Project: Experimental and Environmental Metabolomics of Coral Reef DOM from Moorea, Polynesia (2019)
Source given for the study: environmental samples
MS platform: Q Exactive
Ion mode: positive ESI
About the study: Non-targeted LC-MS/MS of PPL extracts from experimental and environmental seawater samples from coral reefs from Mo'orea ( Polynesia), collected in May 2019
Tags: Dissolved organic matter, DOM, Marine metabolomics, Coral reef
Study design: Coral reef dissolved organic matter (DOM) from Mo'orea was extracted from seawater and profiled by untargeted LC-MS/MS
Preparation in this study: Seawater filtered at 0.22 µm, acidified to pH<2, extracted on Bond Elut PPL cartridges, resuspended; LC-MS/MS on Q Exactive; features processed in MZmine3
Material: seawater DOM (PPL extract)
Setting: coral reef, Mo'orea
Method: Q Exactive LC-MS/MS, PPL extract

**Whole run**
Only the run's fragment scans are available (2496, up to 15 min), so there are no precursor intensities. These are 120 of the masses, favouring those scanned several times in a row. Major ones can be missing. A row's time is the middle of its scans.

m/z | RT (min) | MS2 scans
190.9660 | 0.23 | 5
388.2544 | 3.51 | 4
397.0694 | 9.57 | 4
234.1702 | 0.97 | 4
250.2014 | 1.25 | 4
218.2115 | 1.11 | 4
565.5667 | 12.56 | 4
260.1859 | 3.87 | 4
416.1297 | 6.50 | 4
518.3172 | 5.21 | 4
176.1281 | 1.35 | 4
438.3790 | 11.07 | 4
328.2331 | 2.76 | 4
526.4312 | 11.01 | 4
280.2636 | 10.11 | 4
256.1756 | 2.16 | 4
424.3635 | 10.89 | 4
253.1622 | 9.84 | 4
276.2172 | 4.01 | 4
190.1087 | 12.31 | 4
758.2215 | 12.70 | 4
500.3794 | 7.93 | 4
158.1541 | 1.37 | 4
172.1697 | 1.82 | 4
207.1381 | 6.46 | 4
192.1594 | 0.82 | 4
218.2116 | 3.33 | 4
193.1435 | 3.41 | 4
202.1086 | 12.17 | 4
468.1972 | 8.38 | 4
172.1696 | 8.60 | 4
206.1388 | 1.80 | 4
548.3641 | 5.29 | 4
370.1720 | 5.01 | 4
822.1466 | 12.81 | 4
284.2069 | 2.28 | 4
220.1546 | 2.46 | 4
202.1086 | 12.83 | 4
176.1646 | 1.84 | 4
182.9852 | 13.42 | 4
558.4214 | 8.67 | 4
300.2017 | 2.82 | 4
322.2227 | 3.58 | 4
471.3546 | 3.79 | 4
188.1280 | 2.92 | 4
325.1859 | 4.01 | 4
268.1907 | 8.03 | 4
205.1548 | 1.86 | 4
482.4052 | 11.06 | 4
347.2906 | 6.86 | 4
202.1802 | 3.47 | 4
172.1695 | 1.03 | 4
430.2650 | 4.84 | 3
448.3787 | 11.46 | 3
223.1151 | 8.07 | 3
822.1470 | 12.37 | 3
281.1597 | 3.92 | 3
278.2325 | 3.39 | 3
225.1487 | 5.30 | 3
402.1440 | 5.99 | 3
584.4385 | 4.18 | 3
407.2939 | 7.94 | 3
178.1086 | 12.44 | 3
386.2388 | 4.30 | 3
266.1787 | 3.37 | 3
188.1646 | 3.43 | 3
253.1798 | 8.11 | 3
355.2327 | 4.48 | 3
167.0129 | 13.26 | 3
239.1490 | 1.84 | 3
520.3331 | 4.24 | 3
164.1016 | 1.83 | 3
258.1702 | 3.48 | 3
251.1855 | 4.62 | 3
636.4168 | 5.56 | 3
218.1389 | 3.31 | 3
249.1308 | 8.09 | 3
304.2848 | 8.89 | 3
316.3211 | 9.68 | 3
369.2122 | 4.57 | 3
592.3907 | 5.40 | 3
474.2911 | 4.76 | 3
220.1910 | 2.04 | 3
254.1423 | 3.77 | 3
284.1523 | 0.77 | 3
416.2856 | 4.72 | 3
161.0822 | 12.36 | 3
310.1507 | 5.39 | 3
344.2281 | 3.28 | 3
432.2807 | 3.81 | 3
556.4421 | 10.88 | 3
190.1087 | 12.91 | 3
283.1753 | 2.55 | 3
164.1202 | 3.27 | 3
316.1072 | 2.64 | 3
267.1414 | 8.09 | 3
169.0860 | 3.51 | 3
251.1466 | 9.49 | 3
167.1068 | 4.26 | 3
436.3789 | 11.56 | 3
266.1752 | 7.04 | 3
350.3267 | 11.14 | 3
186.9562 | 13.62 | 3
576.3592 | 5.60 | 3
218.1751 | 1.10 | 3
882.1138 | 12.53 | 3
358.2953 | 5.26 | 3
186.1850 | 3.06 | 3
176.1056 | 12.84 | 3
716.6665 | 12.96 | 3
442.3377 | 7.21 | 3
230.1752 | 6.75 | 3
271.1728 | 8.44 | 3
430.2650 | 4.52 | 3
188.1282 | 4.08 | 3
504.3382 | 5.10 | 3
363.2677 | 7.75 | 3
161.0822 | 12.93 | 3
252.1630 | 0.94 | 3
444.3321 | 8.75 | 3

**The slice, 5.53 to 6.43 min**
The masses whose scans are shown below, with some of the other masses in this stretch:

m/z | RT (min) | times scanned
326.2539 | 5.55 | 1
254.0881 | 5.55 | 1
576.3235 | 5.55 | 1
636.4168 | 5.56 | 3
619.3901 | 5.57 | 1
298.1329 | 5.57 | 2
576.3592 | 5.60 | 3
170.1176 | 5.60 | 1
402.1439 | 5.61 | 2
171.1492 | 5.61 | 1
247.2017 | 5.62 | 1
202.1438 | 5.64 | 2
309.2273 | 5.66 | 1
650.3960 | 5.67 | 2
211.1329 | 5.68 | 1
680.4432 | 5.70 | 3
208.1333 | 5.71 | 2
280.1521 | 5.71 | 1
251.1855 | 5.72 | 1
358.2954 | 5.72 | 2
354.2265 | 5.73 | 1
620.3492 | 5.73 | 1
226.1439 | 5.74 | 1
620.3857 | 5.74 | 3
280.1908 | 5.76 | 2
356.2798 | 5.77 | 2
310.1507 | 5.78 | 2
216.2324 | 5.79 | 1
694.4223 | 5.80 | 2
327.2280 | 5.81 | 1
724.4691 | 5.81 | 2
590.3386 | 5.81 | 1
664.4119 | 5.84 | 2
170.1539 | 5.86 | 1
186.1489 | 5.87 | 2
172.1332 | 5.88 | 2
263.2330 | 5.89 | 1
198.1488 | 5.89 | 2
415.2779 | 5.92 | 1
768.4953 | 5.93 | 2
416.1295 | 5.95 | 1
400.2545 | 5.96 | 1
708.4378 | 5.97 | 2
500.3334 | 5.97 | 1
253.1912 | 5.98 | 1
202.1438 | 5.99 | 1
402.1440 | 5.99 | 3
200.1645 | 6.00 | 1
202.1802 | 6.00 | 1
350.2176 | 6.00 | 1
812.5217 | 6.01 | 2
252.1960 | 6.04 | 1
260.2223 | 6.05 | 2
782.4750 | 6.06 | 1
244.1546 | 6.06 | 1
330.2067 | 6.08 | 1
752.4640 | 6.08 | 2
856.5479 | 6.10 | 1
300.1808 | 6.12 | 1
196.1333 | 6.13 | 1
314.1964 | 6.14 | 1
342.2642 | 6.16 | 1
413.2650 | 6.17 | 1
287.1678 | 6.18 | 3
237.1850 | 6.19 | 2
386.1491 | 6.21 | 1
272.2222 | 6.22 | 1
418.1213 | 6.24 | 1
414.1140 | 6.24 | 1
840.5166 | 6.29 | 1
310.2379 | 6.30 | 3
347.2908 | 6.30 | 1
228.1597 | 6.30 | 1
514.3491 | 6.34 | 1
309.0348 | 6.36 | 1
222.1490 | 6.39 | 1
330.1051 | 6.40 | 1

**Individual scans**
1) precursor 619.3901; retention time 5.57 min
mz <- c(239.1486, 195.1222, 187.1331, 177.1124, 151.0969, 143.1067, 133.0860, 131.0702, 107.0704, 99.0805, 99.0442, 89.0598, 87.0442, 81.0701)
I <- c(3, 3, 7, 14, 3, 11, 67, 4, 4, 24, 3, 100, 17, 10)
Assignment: Best ion formula, uncertain: C28H59O14+.
Peak assignments: 187.1331: C10H19O3+; 177.1124: C8H17O4+; 143.1067: C8H15O2+; 133.0860: C6H13O3+; 131.0702: C6H11O3+; 99.0805: C6H11O+; 89.0598: C4H9O2+; 87.0442: C4H7O2+; 81.0701: C6H9+

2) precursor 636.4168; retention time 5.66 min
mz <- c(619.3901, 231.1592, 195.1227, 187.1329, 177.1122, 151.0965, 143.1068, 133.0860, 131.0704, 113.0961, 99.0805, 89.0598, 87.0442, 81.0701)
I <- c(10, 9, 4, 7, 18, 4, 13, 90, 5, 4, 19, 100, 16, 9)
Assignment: Likely formula C28H58O14 ([M+NH4]+, ion C28H62NO14+).
Peak assignments: 619.3901: C28H59O14+ (NH3 lost); 231.1592: C12H23O4+; 195.1227: C8H19O5+; 187.1329: C10H19O3+; 177.1122: C8H17O4+; 143.1068: C8H15O2+; 133.0860: C6H13O3+; 131.0704: C6H11O3+; 113.0961: C7H13O+; 99.0805: C6H11O+; 89.0598: C4H9O2+; 87.0442: C4H7O2+; 81.0701: C6H9+

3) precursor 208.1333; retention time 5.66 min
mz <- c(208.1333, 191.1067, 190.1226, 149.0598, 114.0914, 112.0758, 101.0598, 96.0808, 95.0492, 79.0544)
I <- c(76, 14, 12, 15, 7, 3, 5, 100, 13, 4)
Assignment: Ion formula C12H18NO2+; adduct and structure open.
Peak assignments: 208.1333: C12H18NO2+ precursor; 191.1067: C12H15O2+ (NH3 lost); 190.1226: C12H16NO+ (H2O lost); 149.0598: C9H9O2+ (C3H9N lost); 114.0914: C6H12NO+ (C6H6O lost); 101.0598: C5H9O2+; 96.0808: C6H10N+; 95.0492: C6H7O+

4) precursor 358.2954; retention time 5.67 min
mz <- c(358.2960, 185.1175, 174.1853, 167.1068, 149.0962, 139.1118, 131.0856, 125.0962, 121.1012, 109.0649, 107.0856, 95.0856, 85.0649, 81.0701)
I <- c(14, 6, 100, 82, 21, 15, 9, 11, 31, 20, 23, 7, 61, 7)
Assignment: Level 4: C20H40NO4+.
Peak assignments: 358.2960: C20H40NO4+ precursor; 185.1175: C10H17O3+; 174.1853: C10H24NO+; 167.1068: C10H15O2+; 149.0962: C10H13O+; 139.1118: C9H15O+; 131.0856: C10H11+; 125.0962: C8H13O+; 121.1012: C9H13+; 109.0649: C7H9O+; 107.0856: C8H11+; 95.0856: C7H11+; 85.0649: C5H9O+; 81.0701: C6H9+

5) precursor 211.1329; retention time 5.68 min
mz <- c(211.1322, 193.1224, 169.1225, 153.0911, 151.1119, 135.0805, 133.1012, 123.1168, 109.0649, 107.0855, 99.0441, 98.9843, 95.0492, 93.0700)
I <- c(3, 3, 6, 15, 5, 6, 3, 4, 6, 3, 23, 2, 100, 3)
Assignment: Ion formula C12H19O3+; adduct and structure open.
Peak assignments: 211.1322: C12H19O3+ precursor; 169.1225: C10H17O2+ (C2H2O lost); 153.0911: C9H13O2+ (C3H6O lost); 151.1119: C10H15O+ (C2H4O2 lost); 135.0805: C9H11O+ (C3H8O2 lost); 123.1168: C9H15+ (C3H4O3 lost); 109.0649: C7H9O+; 99.0441: C5H7O2+; 95.0492: C6H7O+

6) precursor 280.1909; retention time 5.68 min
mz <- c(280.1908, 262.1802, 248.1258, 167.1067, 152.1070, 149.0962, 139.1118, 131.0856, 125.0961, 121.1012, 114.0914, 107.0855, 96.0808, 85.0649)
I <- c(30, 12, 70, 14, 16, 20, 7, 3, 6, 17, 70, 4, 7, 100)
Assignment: Ion formula C16H26NO3+; adduct and structure open.
Peak assignments: 280.1908: C16H26NO3+ precursor; 262.1802: C16H24NO2+ (H2O lost); 167.1067: C10H15O2+; 152.1070: C9H14NO+; 149.0962: C10H13O+; 139.1118: C9H15O+; 125.0961: C8H13O+; 121.1012: C9H13+; 114.0914: C6H12NO+; 107.0855: C8H11+; 96.0808: C6H10N+; 85.0649: C5H9O+

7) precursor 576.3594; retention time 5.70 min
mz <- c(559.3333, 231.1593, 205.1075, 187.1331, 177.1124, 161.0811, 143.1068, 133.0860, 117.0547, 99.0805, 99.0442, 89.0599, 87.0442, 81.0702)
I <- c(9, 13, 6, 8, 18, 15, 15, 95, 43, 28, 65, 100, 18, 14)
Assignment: Likely formula C25H50O13 ([M+NH4]+, ion C25H54NO13+).
Peak assignments: 559.3333: C25H51O13+ (NH3 lost); 231.1593: C12H23O4+; 205.1075: C9H17O5+; 187.1331: C10H19O3+; 177.1124: C8H17O4+; 161.0811: C7H13O4+; 143.1068: C8H15O2+; 133.0860: C6H13O3+; 117.0547: C5H9O3+; 99.0805: C6H11O+; 99.0442: C5H7O2+; 89.0599: C4H9O2+; 87.0442: C4H7O2+; 81.0702: C6H9+

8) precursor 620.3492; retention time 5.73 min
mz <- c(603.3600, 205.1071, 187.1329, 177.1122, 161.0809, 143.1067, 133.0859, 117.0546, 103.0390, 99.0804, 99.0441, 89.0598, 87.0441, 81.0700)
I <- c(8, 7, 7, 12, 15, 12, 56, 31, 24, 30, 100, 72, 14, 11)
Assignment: Likely formula C26H50O15 ([M+NH4]+, ion C26H54NO15+). This scan alone may not settle the call.
Chance of each structure for C26H50O15 [M+NH4]+: O=C(O)CCOCCOCCOCCOCCOCCOCCOCCOCCOCCOCCOCCC(=O)O: 42%; COC(=O)COCCOCCOCCOCCOCCOCCOCCOCCOCCOCCOCC(=O)OC: 3%; something else: 55%
Peak assignments: 205.1071: C9H17O5+; 187.1329: C10H19O3+; 177.1122: C8H17O4+; 161.0809: C7H13O4+; 143.1067: C8H15O2+; 133.0859: C6H13O3+; 117.0546: C5H9O3+; 103.0390: C4H7O3+; 99.0804: C6H11O+; 99.0441: C5H7O2+; 89.0598: C4H9O2+; 87.0441: C4H7O2+; 81.0700: C6H9+

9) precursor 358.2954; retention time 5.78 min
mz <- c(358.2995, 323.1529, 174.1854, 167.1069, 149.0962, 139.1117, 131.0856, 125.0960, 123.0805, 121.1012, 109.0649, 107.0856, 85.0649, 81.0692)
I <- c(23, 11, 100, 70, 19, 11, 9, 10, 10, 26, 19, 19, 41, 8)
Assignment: The ion is best explained as C20H40NO4+.
Peak assignments: 358.2995: C20H40NO4+ precursor; 174.1854: C10H24NO+; 167.1069: C10H15O2+; 149.0962: C10H13O+; 139.1117: C9H15O+; 131.0856: C10H11+; 125.0960: C8H13O+; 123.0805: C8H11O+; 121.1012: C9H13+; 109.0649: C7H9O+; 107.0856: C8H11+; 85.0649: C5H9O+; 81.0692: C6H9+

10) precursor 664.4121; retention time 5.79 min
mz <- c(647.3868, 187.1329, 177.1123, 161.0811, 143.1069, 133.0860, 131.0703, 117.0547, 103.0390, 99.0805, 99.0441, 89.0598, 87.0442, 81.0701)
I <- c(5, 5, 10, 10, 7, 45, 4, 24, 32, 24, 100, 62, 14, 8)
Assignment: Likely formula C29H58O15 ([M+NH4]+, ion C29H62NO15+).
Peak assignments: 647.3868: C29H59O15+ (NH3 lost); 187.1329: C10H19O3+; 177.1123: C8H17O4+; 161.0811: C7H13O4+; 143.1069: C8H15O2+; 133.0860: C6H13O3+; 131.0703: C6H11O3+; 117.0547: C5H9O3+; 103.0390: C4H7O3+; 99.0805: C6H11O+; 99.0441: C5H7O2+; 89.0598: C4H9O2+; 87.0442: C4H7O2+; 81.0701: C6H9+

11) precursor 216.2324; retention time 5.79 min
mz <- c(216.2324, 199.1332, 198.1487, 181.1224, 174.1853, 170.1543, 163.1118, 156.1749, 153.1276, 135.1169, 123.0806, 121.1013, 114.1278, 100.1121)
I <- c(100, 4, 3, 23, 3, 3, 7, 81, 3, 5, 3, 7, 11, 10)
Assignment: Likely formula C13H29NO ([M+H]+, ion C13H30NO+).
Peak assignments: 216.2324: C13H30NO+ precursor; 174.1853: C10H24NO+ (C3H6 lost); 156.1749: C10H22N+ (C3H8O lost); 114.1278: C7H16N+; 100.1121: C6H14N+

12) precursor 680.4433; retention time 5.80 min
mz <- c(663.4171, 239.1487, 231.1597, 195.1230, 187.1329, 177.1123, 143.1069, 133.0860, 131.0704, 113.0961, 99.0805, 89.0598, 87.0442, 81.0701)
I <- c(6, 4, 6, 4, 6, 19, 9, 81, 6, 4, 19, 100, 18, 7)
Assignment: Likely formula C30H62O15 ([M+NH4]+, ion C30H66NO15+). Class: Organooxygen compounds.
Chance of each structure for C30H62O15 [M+NH4]+: CCC(COCCOCCOCCOCCO)(COCCOCCOCCOCCO)COCCOCCOCCOCCO (in silico): 10%; OCCOCCOCCOCCOCCOCCOCCCCOCCOCCOCCOCCOCCOCCOCCO: 4%; something else: 86%
Peak assignments: 663.4171: C30H63O15+ (NH3 lost); 239.1487: C10H23O6+; 231.1597: C12H23O4+; 187.1329: C10H19O3+; 177.1123: C8H17O4+; 143.1069: C8H15O2+; 133.0860: C6H13O3+; 131.0704: C6H11O3+; 113.0961: C7H13O+; 99.0805: C6H11O+; 89.0598: C4H9O2+; 87.0442: C4H7O2+; 81.0701: C6H9+

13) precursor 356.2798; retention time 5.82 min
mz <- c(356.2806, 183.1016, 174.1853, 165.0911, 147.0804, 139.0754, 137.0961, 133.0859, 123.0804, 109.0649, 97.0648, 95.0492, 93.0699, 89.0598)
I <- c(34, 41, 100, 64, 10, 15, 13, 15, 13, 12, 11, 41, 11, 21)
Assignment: Best ion formula, uncertain: C20H38NO4+.
Peak assignments: 356.2806: C20H38NO4+ precursor; 183.1016: C10H15O3+; 174.1853: C10H24NO+; 165.0911: C10H13O2+; 147.0804: C10H11O+; 139.0754: C8H11O2+; 137.0961: C9H13O+; 123.0804: C8H11O+; 109.0649: C7H9O+; 97.0648: C6H9O+; 95.0492: C6H7O+; 93.0699: C7H9+

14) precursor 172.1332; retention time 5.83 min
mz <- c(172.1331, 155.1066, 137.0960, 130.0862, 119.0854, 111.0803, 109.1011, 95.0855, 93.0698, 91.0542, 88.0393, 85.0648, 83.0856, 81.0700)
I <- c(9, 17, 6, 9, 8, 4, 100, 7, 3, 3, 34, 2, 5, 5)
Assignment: Ion formula C9H18NO2+; adduct and structure open.
Peak assignments: 172.1331: C9H18NO2+ precursor; 155.1066: C9H15O2+ (NH3 lost); 137.0960: C9H13O+ (H2O + NH3 lost); 119.0854: C9H11+ (2 H2O + NH3 lost); 109.1011: C8H13+ (CH5NO2 lost); 95.0855: C7H11+ (C2H7NO2 lost); 83.0856: C6H11+ (C3H7NO2 lost); 81.0700: C6H9+ (C3H9NO2 lost)

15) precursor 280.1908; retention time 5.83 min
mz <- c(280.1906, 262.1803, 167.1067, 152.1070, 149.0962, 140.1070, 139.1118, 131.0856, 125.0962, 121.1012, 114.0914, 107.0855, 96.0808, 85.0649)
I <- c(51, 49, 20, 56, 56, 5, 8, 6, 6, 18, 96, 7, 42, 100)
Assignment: Ion formula C16H26NO3+; adduct and structure open.
Peak assignments: 280.1906: C16H26NO3+ precursor; 262.1803: C16H24NO2+ (H2O lost); 167.1067: C10H15O2+; 152.1070: C9H14NO+; 149.0962: C10H13O+; 140.1070: C8H14NO+; 139.1118: C9H15O+; 131.0856: C10H11+; 125.0962: C8H13O+; 121.1012: C9H13+; 114.0914: C6H12NO+; 107.0855: C8H11+; 96.0808: C6H10N+; 85.0649: C5H9O+

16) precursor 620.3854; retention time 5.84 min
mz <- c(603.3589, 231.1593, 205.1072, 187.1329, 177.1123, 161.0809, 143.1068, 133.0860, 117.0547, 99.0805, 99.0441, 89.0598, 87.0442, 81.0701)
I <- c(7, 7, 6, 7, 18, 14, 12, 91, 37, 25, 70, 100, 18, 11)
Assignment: Likely formula C27H54O14 ([M+NH4]+, ion C27H58NO14+).
Peak assignments: 603.3589: C27H55O14+ (NH3 lost); 231.1593: C12H23O4+; 205.1072: C9H17O5+; 187.1329: C10H19O3+; 177.1123: C8H17O4+; 161.0809: C7H13O4+; 143.1068: C8H15O2+; 133.0860: C6H13O3+; 117.0547: C5H9O3+; 99.0805: C6H11O+; 99.0441: C5H7O2+; 89.0598: C4H9O2+; 87.0442: C4H7O2+; 81.0701: C6H9+

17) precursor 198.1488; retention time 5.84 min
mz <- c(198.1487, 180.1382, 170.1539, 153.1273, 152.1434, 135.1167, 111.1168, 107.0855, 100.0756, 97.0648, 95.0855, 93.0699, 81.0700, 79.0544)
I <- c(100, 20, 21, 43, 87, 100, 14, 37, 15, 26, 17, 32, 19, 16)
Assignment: Ion formula C11H20NO2+; adduct and structure open.
Peak assignments: 198.1487: C11H20NO2+ precursor; 180.1382: C11H18NO+ (H2O lost); 170.1539: C10H20NO+ (CO lost); 153.1273: C10H17O+ (CH3NO lost); 152.1434: C10H18N+ (CH2O2 lost); 135.1167: C10H15+ (CH5NO2 lost); 111.1168: C8H15+ (C3H5NO2 lost); 107.0855: C8H11+ (C3H9NO2 lost); 100.0756: C5H10NO+ (C6H10O lost); 97.0648: C6H9O+; 95.0855: C7H11+; 93.0699: C7H9+; 81.0700: C6H9+; 79.0544: C6H7+

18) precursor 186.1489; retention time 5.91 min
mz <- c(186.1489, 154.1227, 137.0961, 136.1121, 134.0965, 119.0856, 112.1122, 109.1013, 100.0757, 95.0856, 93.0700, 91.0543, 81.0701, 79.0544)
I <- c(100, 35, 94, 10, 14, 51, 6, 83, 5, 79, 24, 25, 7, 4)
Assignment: Ion formula C10H20NO2+; adduct and structure open.
Peak assignments: 186.1489: C10H20NO2+ precursor; 154.1227: C9H16NO+ (CH4O lost); 137.0961: C9H13O+; 136.1121: C9H14N+; 134.0965: C9H12N+; 119.0856: C9H11+; 112.1122: C7H14N+ (C3H6O2 lost); 109.1013: C8H13+ (C2H7NO2 lost); 100.0757: C5H10NO+ (C5H10O lost); 95.0856: C7H11+ (C3H9NO2 lost); 93.0700: C7H9+; 91.0543: C7H7+; 81.0701: C6H9+; 79.0544: C6H7+

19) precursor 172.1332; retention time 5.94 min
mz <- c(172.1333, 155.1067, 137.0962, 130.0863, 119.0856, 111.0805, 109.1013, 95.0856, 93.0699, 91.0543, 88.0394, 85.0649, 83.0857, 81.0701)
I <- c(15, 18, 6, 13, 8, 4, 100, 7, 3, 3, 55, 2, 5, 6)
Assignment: Ion formula C9H18NO2+; adduct and structure open.
Peak assignments: 172.1333: C9H18NO2+ precursor; 155.1067: C9H15O2+ (NH3 lost); 137.0962: C9H13O+ (H2O + NH3 lost); 130.0863: C6H12NO2+ (C3H6 lost); 119.0856: C9H11+ (2 H2O + NH3 lost); 111.0805: C7H11O+ (C2H7NO lost); 109.1013: C8H13+ (CH5NO2 lost); 95.0856: C7H11+ (C2H7NO2 lost); 88.0394: C3H6NO2+ (C6H12 lost); 83.0857: C6H11+ (C3H7NO2 lost); 81.0701: C6H9+ (C3H9NO2 lost)

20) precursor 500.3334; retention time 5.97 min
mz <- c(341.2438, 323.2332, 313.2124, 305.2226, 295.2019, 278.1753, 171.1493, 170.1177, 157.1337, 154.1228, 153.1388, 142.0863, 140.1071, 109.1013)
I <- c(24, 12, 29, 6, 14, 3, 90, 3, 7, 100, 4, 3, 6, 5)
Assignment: Best ion formula, uncertain: C25H46N3O7+.
Peak assignments: 341.2438: C18H33N2O4+; 323.2332: C18H31N2O3+; 313.2124: C16H29N2O4+; 305.2226: C18H29N2O2+; 295.2019: C16H27N2O3+; 171.1493: C9H19N2O+; 157.1337: C8H17N2O+; 154.1228: C9H16NO+; 153.1388: C9H17N2+; 140.1071: C8H14NO+; 109.1013: C8H13+

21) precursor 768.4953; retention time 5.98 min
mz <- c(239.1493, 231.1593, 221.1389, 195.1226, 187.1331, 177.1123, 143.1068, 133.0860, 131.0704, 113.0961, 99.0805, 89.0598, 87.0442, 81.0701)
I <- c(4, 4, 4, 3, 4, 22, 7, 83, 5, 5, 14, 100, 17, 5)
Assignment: Likely formula C34H70O17 ([M+NH4]+, ion C34H74NO17+). Class: Organooxygen compounds.
Chance of each structure for C34H70O17 [M+NH4]+: CCC(CO)(COCCOCCOCCOCCOCCOCCOCCO)COCCOCCOCCOCCOCCOCCOCCO (in silico): 7%; CCC(COCCOCCOCCOCCO)(COCCOCCOCCOCCOCCO)COCCOCCOCCOCCOCCO (in silico): 4%; something else: 89%
Peak assignments: 239.1493: C10H23O6+; 231.1593: C12H23O4+; 177.1123: C8H17O4+; 143.1068: C8H15O2+; 133.0860: C6H13O3+; 131.0704: C6H11O3+; 113.0961: C7H13O+; 99.0805: C6H11O+; 89.0598: C4H9O2+; 87.0442: C4H7O2+; 81.0701: C6H9+

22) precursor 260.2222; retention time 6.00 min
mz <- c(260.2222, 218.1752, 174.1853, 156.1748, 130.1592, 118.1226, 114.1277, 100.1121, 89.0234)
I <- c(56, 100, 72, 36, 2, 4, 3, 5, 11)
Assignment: Likely formula C14H29NO3 ([M+H]+, ion C14H30NO3+).
Peak assignments: 260.2222: C14H30NO3+ precursor; 218.1752: C11H24NO3+ (C3H6 lost); 174.1853: C10H24NO+ (C4H6O2 lost); 156.1748: C10H22N+; 100.1121: C6H14N+; 89.0234: C3H5O3+

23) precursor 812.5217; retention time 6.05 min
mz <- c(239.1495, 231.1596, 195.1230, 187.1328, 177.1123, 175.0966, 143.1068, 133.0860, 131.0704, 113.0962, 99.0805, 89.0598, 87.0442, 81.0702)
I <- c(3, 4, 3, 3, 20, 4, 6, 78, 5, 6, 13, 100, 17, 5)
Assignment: Likely formula C36H74O18 ([M+NH4]+, ion C36H78NO18+). Class: Organooxygen compounds.
Peak assignments: 177.1123: C8H17O4+; 143.1068: C8H15O2+; 133.0860: C6H13O3+; 131.0704: C6H11O3+; 113.0962: C7H13O+; 99.0805: C6H11O+; 89.0598: C4H9O2+; 87.0442: C4H7O2+; 81.0702: C6H9+

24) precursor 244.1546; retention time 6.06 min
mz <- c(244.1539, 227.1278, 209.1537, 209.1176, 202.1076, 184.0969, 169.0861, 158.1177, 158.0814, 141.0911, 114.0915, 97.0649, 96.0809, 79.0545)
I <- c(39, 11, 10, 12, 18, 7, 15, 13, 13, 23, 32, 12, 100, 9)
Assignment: Ion formula C12H22NO4+; adduct and structure open.
Peak assignments: 244.1539: C12H22NO4+ precursor; 227.1278: C12H19O4+ (NH3 lost); 209.1176: C12H17O3+ (H2O + NH3 lost); 202.1076: C9H16NO4+ (C3H6 lost); 184.0969: C9H14NO3+ (C3H8O lost); 169.0861: C9H13O3+ (C3H9NO lost); 158.1177: C8H16NO2+ (C4H6O2 lost); 158.0814: C7H12NO3+ (C5H10O lost); 141.0911: C8H13O2+; 114.0915: C6H12NO+; 97.0649: C6H9O+; 96.0809: C6H10N+; 79.0545: C6H7+

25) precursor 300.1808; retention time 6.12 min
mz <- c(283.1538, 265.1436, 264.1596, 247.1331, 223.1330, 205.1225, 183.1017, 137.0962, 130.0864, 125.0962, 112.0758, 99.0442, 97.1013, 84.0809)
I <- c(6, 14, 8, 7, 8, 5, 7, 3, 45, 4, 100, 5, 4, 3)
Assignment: Ion formula C15H26NO5+; adduct and structure open.
Peak assignments: 283.1538: C15H23O5+ (NH3 lost); 265.1436: C15H21O4+ (H2O + NH3 lost); 264.1596: C15H22NO3+ (2 H2O lost); 247.1331: C15H19O3+ (2 H2O + NH3 lost); 223.1330: C13H19O3+ (C2H7NO2 lost); 205.1225: C13H17O2+; 183.1017: C10H15O3+; 130.0864: C6H12NO2+; 112.0758: C6H10NO+; 99.0442: C5H7O2+

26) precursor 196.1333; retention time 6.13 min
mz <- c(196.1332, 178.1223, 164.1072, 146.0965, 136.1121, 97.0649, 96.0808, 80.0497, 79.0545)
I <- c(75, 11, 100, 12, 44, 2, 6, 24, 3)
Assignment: Ion formula C11H18NO2+; adduct and structure open.
Peak assignments: 196.1332: C11H18NO2+ precursor; 178.1223: C11H16NO+ (H2O lost); 164.1072: C10H14NO+ (CH4O lost); 146.0965: C10H12N+; 136.1121: C9H14N+ (C2H4O2 lost); 96.0808: C6H10N+; 80.0497: C5H6N+

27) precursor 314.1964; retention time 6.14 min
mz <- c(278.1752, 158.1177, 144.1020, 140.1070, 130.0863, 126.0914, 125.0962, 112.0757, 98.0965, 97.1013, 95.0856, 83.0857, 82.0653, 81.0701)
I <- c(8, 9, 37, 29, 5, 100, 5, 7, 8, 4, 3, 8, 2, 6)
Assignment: Ion formula C16H28NO5+; adduct and structure open.
Peak assignments: 278.1752: C16H24NO3+ (2 H2O lost); 158.1177: C8H16NO2+; 144.1020: C7H14NO2+; 140.1070: C8H14NO+; 130.0863: C6H12NO2+; 126.0914: C7H12NO+; 125.0962: C8H13O+; 112.0757: C6H10NO+; 98.0965: C6H12N+; 97.1013: C7H13+; 83.0857: C6H11+; 81.0701: C6H9+

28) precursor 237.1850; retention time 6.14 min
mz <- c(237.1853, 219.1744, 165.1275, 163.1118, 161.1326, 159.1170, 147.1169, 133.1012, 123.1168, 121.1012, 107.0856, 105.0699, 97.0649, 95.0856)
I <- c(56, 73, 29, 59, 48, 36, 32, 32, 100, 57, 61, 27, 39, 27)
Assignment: Ion formula C15H25O2+; adduct and structure open.
Peak assignments: 237.1853: C15H25O2+ precursor; 219.1744: C15H23O+ (H2O lost); 165.1275: C11H17O+ (C4H8O lost); 163.1118: C11H15O+ (C4H10O lost); 161.1326: C12H17+ (C3H8O2 lost); 159.1170: C12H15+; 147.1169: C11H15+ (C4H10O2 lost); 133.1012: C10H13+; 123.1168: C9H15+; 121.1012: C9H13+; 107.0856: C8H11+; 105.0699: C8H9+; 97.0649: C6H9O+; 95.0856: C7H11+

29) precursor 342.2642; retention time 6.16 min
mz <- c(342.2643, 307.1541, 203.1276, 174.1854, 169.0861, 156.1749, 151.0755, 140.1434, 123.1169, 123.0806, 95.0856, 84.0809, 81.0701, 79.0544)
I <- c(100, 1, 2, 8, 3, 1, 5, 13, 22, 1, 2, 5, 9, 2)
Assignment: Ion formula C19H36NO4+; adduct and structure open.
Peak assignments: 342.2643: C19H36NO4+ precursor; 203.1276: C10H19O4+; 174.1854: C10H24NO+; 169.0861: C9H13O3+; 156.1749: C10H22N+; 151.0755: C9H11O2+; 140.1434: C9H18N+; 123.1169: C9H15+; 123.0806: C8H11O+; 95.0856: C7H11+; 84.0809: C5H10N+; 81.0701: C6H9+; 79.0544: C6H7+

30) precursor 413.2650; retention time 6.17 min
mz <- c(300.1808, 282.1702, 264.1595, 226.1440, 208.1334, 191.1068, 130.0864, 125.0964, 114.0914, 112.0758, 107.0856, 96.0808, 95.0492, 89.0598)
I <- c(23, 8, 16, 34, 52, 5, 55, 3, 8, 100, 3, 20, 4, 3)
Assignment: Candidate ion formulas, none certain: C21H37N2O6+ 0.73. Assuming C21H37N2O6+: peaks explained: 300.1808 C15H26NO5+, 282.1702 C15H24NO4+, 264.1595 C15H22NO3+, 226.1440 C12H20NO3+, 208.1334 C12H18NO2+, 191.1068 C12H15O2+, 130.0864 C6H12NO2+, 114.0914 C6H12NO+, 112.0758 C6H10NO+, 96.0808 C6H10N+, 95.0492 C6H7O+. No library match.

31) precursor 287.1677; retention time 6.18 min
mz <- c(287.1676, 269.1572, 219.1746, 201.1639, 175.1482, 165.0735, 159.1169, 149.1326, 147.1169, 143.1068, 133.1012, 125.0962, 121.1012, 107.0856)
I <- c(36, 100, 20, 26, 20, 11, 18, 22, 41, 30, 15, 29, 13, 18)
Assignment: Ion formula C15H27O3S+; adduct and structure open.
Peak assignments: 287.1676: C15H27O3S+ precursor; 269.1572: C15H25O2S+ (H2O lost); 219.1746: C15H23O+; 201.1639: C15H21+; 175.1482: C13H19+; 159.1169: C12H15+; 149.1326: C11H17+; 147.1169: C11H15+; 143.1068: C8H15O2+; 133.1012: C10H13+; 125.0962: C8H13O+; 121.1012: C9H13+; 107.0856: C8H11+

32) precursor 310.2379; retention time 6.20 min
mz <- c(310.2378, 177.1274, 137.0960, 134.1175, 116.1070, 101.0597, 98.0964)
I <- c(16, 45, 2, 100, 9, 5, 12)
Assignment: Likely formula C18H31NO3 ([M+H]+, ion C18H32NO3+). Class: Benzene and substituted derivatives.
Peak assignments: 310.2378: C18H32NO3+ precursor; 177.1274: C12H17O+; 134.1175: C6H16NO2+; 116.1070: C6H14NO+; 101.0597: C5H9O2+; 98.0964: C6H12N+

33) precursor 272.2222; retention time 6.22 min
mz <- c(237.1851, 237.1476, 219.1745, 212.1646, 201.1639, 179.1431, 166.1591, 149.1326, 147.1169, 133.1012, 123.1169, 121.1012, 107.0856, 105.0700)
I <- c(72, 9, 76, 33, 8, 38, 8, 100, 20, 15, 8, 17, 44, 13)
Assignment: Ion formula C15H30NO3+; adduct and structure open.
Peak assignments: 237.1851: C15H25O2+ (H2O + NH3 lost); 219.1745: C15H23O+ (2 H2O + NH3 lost); 212.1646: C12H22NO2+ (C3H8O lost); 201.1639: C15H21+; 179.1431: C12H19O+; 166.1591: C11H20N+; 149.1326: C11H17+; 147.1169: C11H15+; 133.1012: C10H13+; 123.1169: C9H15+; 121.1012: C9H13+; 107.0856: C8H11+; 105.0700: C8H9+

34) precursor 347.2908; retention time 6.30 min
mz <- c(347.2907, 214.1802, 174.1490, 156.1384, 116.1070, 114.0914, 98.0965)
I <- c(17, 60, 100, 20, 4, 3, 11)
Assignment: Ion formula C18H39N2O4+; adduct and structure open.
Peak assignments: 347.2907: C18H39N2O4+ precursor; 214.1802: C12H24NO2+; 174.1490: C9H20NO2+; 156.1384: C9H18NO+; 116.1070: C6H14NO+; 98.0965: C6H12N+

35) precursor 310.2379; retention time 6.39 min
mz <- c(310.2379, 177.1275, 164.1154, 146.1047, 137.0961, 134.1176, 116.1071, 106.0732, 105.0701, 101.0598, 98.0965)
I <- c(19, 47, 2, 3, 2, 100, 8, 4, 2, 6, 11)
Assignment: Likely formula C18H31NO3 ([M+H]+, ion C18H32NO3+). Class: Benzene and substituted derivatives.
Peak assignments: 310.2379: C18H32NO3+ precursor; 177.1275: C12H17O+; 134.1176: C6H16NO2+; 116.1071: C6H14NO+; 101.0598: C5H9O2+; 98.0965: C6H12N+

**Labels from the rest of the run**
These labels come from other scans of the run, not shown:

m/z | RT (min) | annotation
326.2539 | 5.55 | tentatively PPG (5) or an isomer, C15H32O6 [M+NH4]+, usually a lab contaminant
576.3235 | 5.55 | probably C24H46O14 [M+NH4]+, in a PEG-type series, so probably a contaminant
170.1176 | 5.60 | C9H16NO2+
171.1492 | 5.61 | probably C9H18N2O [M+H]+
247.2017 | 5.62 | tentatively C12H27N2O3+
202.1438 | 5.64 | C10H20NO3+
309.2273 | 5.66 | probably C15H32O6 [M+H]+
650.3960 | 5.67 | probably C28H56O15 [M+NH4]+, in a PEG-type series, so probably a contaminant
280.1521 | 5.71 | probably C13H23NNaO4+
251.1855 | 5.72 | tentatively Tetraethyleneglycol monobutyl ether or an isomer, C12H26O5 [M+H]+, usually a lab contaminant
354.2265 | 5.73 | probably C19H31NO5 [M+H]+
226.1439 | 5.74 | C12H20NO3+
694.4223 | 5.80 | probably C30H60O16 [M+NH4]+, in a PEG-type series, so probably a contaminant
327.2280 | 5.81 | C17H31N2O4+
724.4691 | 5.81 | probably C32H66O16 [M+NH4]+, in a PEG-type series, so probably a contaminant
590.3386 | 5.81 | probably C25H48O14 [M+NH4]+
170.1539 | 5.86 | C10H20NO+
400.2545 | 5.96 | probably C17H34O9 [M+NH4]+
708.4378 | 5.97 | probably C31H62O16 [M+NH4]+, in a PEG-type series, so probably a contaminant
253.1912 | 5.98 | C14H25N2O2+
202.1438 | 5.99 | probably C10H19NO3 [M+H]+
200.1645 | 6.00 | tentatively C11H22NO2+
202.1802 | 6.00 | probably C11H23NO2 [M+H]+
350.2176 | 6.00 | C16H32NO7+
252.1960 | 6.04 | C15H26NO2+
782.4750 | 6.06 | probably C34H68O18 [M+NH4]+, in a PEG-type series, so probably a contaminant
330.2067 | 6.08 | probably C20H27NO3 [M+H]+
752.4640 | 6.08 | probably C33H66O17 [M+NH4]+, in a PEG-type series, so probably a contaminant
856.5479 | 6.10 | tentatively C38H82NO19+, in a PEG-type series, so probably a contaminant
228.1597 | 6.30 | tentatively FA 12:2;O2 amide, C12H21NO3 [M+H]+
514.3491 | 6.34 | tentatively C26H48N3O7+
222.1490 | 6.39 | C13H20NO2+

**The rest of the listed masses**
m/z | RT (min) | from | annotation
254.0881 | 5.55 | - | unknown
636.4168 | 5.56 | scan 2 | probably C28H58O14 [M+NH4]+, in a PEG-type series, so probably a contaminant
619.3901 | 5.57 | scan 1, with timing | probably [M+H]+ of the molecule that gives 636.4168 (C28H58O14), in a PEG-type series, so probably a contaminant
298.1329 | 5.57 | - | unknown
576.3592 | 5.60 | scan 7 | probably C25H50O13 [M+NH4]+, in a PEG-type series, so probably a contaminant
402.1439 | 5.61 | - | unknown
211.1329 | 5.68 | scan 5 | C12H19O3+
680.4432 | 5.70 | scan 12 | probably C30H62O15 [M+NH4]+, in a PEG-type series, so probably a contaminant
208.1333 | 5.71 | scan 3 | C12H18NO2+
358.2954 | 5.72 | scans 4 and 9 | C20H40NO4+
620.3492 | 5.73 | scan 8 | probably C26H50O15 [M+NH4]+, in a PEG-type series, so probably a contaminant
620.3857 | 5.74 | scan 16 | probably C27H54O14 [M+NH4]+, in a PEG-type series, so probably a contaminant
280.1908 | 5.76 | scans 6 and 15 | C16H26NO3+
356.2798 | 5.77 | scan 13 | tentatively C20H38NO4+
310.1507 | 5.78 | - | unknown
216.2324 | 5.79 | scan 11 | probably C13H29NO [M+H]+
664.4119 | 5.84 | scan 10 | probably C29H58O15 [M+NH4]+, in a PEG-type series, so probably a contaminant
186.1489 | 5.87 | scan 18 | C10H20NO2+
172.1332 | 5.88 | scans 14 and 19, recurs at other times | C9H18NO2+ (perhaps background, or a peak's tail)
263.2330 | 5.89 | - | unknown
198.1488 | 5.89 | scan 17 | C11H20NO2+
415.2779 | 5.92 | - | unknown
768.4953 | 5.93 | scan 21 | probably C34H70O17 [M+NH4]+, in a PEG-type series, so probably a contaminant
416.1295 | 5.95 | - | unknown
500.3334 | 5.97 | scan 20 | tentatively C25H46N3O7+
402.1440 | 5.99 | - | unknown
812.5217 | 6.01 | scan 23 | probably C36H74O18 [M+NH4]+, in a PEG-type series, so probably a contaminant
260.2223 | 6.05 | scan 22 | probably C14H29NO3 [M+H]+
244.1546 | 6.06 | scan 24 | C12H22NO4+
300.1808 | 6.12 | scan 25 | C15H26NO5+
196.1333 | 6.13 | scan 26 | C11H18NO2+
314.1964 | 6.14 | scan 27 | C16H28NO5+
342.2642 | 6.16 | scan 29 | C19H36NO4+
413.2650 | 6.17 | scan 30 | unknown
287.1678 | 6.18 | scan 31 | C15H27O3S+
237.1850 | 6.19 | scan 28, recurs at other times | C15H25O2+ (perhaps background, or a peak's tail)
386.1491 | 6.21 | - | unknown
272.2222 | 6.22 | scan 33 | C15H30NO3+
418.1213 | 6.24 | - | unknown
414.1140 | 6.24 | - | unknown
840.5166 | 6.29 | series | probably a PEG-type polymer or detergent, one of a series with steps of C2H4O
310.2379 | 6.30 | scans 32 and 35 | probably C18H31NO3 [M+H]+
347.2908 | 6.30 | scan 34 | C18H39N2O4+
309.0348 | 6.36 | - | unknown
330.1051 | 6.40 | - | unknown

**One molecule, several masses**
- At 5.56 min, 2 masses probably come from one molecule, C28H58O14, in a PEG-type series, so probably a contaminant: 636.4168 [M+NH4]+ and 619.3901 [M+H]+.